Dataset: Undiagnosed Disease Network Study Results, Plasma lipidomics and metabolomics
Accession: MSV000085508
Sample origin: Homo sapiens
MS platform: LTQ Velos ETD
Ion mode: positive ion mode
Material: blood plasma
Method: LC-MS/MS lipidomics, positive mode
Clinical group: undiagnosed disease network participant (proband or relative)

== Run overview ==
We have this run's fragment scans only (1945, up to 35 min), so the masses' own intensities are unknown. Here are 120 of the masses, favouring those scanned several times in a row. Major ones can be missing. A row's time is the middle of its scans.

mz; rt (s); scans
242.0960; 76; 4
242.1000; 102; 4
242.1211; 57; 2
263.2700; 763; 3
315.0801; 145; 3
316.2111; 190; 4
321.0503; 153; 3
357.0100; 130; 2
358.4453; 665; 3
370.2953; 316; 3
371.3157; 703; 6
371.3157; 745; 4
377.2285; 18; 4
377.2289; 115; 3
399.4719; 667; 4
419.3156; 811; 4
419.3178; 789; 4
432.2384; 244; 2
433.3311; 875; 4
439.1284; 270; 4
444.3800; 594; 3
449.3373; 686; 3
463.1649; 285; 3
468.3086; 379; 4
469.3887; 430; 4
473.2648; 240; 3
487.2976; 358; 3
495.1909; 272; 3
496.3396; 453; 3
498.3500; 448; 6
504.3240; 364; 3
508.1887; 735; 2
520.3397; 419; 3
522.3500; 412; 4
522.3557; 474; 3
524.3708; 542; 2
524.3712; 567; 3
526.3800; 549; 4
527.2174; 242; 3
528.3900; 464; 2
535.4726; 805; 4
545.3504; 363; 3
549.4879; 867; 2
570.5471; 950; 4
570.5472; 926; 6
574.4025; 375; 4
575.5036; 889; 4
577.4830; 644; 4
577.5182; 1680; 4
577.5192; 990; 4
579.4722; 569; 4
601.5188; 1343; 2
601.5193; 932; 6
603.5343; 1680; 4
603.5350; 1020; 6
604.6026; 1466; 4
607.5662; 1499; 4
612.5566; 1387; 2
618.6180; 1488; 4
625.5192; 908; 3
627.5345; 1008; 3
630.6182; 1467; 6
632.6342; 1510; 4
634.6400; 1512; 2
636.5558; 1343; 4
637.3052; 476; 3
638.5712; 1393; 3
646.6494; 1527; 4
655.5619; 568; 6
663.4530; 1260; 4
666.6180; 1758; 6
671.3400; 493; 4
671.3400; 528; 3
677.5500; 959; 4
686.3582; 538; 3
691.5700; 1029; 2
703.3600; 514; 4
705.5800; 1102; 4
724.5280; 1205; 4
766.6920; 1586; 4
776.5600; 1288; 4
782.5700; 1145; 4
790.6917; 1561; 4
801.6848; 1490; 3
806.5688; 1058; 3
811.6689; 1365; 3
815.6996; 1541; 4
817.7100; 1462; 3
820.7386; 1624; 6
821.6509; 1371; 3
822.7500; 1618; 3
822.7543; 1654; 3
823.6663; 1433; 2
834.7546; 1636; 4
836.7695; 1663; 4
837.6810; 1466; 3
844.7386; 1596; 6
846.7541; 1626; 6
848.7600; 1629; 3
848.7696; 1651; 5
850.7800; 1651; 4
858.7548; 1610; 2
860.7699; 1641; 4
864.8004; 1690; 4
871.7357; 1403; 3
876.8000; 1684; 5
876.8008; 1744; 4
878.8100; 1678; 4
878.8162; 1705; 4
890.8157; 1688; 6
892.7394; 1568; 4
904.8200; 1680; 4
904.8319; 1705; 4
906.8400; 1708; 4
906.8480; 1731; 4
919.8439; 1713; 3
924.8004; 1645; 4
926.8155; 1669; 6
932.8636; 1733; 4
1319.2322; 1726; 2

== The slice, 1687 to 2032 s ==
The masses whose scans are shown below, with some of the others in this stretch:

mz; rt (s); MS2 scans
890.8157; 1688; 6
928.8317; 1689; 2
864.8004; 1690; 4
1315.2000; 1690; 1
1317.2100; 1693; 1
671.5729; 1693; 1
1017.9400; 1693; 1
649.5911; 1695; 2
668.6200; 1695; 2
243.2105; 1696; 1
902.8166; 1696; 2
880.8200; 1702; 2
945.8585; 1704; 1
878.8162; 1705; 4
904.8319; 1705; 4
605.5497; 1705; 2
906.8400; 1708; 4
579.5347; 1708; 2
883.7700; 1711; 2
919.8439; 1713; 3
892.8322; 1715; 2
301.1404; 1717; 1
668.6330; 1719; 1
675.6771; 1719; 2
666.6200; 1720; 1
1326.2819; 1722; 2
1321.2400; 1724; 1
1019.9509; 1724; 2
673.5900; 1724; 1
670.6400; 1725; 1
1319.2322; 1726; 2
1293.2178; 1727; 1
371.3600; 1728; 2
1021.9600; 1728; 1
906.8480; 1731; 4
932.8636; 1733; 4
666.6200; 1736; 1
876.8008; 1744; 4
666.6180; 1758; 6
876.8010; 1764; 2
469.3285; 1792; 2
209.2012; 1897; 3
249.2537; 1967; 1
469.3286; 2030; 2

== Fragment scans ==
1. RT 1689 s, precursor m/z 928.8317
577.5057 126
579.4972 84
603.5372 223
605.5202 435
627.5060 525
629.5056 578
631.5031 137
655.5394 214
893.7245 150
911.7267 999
Composition C59H110NO6+; not identified further. A better scan would help confirm this. Much of the strong signal is not assigned to this ion.

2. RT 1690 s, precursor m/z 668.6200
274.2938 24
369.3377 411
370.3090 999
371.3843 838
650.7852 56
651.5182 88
Best ion formula, uncertain: C41H82NO5+.
Fragment ions: 369.3377: C23H45O3+

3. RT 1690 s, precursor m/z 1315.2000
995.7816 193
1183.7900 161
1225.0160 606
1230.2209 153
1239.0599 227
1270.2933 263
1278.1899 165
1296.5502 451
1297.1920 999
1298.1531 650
Composition C90H156NO4+; not identified further. Another ion of the same compound would help confirm this.

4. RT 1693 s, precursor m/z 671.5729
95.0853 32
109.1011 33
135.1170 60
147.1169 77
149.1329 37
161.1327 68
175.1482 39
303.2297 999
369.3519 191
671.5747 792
A weak lead: CE 18:2, C45H76O2, [M+Na]+.
Fragment ions: 135.1170: C10H15+; 147.1169: C11H15+; 161.1327: C12H17+; 303.2297: C18H32NaO2+; 369.3519: C27H45+; 671.5747: C45H76NaO2+ (precursor)

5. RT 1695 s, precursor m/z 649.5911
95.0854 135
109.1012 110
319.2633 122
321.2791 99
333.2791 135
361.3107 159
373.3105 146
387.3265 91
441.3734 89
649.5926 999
Elutes with scan 4, and together they fit one molecule, C45H76O2, as [M+Na]+ there and [M+H]+ here. So this ion is probably C45H77O2+.
Fragment ions: 95.0854: C7H11+; 109.1012: C8H13+; 319.2633: C21H35O2+; 321.2791: C21H37O2+; 333.2791: C22H37O2+; 361.3107: C24H41O2+; 373.3105: C25H41O2+; 387.3265: C26H43O2+; 441.3734: C30H49O2+; 649.5926: C45H77O2+ (precursor)

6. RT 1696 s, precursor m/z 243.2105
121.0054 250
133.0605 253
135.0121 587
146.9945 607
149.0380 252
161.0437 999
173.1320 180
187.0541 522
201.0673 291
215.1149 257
Composition C18H27+; not identified further. A better scan would help confirm this. Much of the strong signal is not assigned to this ion.

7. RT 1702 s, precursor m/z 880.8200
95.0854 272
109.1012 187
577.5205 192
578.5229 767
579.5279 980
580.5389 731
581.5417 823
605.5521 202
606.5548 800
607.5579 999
Best ion formula, uncertain: C55H108NO6+. What was isolated is the M+2 isotope of that ion.

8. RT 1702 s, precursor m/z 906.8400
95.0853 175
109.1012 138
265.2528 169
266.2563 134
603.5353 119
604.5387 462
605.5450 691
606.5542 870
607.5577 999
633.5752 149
Best ion formula, uncertain: C57H110NO6+. What was isolated is the M+2 isotope of that ion.

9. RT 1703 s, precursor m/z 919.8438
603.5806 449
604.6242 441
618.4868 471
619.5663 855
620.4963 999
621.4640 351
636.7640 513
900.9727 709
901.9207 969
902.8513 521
Best ion formula, uncertain: C57H111N2O6+. Another ion of the same compound would help confirm this.

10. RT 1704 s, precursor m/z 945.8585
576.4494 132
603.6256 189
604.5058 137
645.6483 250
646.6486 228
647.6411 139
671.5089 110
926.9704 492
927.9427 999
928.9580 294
Composition C59H113N2O6+; not identified further. Another ion of the same compound would help confirm this. Much of the strong signal is not assigned to this ion.

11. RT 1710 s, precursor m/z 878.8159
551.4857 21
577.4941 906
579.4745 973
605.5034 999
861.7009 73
Best ion formula, uncertain: C55H108NO6+. Much of the strong signal is not assigned to this ion.

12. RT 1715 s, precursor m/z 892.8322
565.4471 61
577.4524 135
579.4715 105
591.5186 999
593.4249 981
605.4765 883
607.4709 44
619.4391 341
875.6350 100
Composition C56H110NO6+; not identified further. A better scan would help confirm this. Much of the strong signal is not assigned to this ion.

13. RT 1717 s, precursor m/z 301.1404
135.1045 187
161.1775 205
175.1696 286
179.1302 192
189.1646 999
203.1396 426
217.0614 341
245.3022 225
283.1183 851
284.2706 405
Best ion formula, uncertain: C16H22NaO4+. A better scan would help confirm this. Much of the strong signal is not assigned to this ion.

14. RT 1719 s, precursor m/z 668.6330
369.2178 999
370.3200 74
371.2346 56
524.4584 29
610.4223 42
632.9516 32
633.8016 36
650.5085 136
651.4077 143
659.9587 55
Best ion formula, uncertain: C45H82NO2+. A better scan would help confirm this. Much of the strong signal is not assigned to this ion.

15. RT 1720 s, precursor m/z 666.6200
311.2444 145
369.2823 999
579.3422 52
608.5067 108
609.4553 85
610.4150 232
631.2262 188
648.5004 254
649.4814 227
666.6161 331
Best ion formula, uncertain: C45H80NO2+. A better scan would help confirm this.

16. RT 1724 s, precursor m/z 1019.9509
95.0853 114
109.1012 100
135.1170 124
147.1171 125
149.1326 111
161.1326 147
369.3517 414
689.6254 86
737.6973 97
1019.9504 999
Ion C72H123O2+, likely [M+H]+ of C72H122O2; structure open. A better scan would help confirm this.
Fragment ions: 95.0853: C7H11+; 109.1012: C8H13+; 135.1170: C10H15+; 147.1171: C11H15+; 149.1326: C11H17+; 161.1326: C12H17+; 369.3517: C27H45+; 689.6254: C48H81O2+; 737.6973: C54H89+; 1019.9504: C72H123O2+ (precursor)
Ranked candidates for C72H122O2 [M+H]+: CC(C)CCCC(C)C1CCC2C3CC=C4CC(CCCCCCCCC=CCCCCCCCC(=O)OC5CCC6(C)C(=CCC7C6CCC6(C)C(C(C)CCCC(C)C)CCC76)C5)CCC4(C)C3CCC12C: 25%; not listed: 75%

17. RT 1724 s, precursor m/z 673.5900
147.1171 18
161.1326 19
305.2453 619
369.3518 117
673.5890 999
Ion C45H78NaO2+, likely [M+Na]+ of C45H78O2; structure open.
Fragment ions: 305.2453: C18H34NaO2+; 369.3518: C27H45+; 673.5890: C45H78NaO2+ (precursor)

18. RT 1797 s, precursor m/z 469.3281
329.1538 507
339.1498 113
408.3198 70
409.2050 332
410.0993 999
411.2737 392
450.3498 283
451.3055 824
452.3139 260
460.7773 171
Best ion formula, uncertain: C28H46NaO4+. Another ion of the same compound would help confirm this. Much of the strong signal is not assigned to this ion.

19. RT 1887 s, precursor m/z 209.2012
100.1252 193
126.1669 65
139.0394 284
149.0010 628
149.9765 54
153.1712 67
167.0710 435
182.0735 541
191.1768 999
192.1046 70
No confident formula. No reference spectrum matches.

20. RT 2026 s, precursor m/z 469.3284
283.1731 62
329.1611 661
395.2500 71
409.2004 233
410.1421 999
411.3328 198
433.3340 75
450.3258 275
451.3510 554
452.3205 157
Best ion formula, uncertain: C28H46NaO4+. Another ion of the same compound would help confirm this.

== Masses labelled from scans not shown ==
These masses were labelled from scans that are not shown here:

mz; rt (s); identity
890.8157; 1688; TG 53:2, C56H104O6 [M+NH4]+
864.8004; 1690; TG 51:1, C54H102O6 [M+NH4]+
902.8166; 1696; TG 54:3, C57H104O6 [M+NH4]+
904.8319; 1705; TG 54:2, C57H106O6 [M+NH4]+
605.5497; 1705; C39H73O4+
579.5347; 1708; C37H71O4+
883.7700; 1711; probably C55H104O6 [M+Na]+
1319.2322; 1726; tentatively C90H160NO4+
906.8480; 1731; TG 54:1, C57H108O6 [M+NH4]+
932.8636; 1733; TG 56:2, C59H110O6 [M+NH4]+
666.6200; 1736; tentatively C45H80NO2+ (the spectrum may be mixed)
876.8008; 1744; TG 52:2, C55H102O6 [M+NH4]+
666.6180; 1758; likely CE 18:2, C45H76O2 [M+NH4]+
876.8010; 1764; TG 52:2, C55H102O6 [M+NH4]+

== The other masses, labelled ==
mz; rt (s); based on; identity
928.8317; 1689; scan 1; probably C59H110NO6+ (the spectrum may be mixed)
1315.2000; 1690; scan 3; probably C90H156NO4+
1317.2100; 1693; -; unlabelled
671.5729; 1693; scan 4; tentatively CE 18:2, C45H76O2 [M+Na]+
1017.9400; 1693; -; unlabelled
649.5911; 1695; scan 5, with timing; probably [M+H]+ of the molecule that gives 671.5729 (tentatively CE 18:2)
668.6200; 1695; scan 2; tentatively C41H82NO5+
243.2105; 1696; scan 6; probably C18H27+ (the spectrum may be mixed)
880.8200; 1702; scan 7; perhaps an isotope peak of C55H108NO6+
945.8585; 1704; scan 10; probably C59H113N2O6+ (the spectrum may be mixed)
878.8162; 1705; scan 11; tentatively C55H108NO6+ (the spectrum may be mixed)
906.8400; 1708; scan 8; perhaps an isotope peak of C57H110NO6+
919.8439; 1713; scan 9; tentatively C57H111N2O6+
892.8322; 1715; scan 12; probably C56H110NO6+ (the spectrum may be mixed)
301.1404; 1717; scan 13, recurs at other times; tentatively C16H22NaO4+ (the spectrum may be mixed) (perhaps background, or a peak's tail)
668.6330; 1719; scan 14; tentatively C45H82NO2+ (the spectrum may be mixed)
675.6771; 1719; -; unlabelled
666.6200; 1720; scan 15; tentatively C45H80NO2+
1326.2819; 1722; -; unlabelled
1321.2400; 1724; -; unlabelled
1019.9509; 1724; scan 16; probably C72H122O2 [M+H]+
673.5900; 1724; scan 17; probably C45H78O2 [M+Na]+
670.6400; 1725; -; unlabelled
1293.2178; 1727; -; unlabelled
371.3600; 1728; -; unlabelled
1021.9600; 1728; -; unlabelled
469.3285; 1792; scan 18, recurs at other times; tentatively C28H46NaO4+ (the spectrum may be mixed) (perhaps background, or a peak's tail)
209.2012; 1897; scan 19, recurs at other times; unlabelled (perhaps background, or a peak's tail)
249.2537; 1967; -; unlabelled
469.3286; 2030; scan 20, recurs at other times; tentatively C28H46NaO4+ (perhaps background, or a peak's tail)

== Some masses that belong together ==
- At 1693 s, 2 masses probably come from one molecule, tentatively CE 18:2 (C45H76O2): 671.5729 [M+Na]+ and 649.5911 [M+H]+.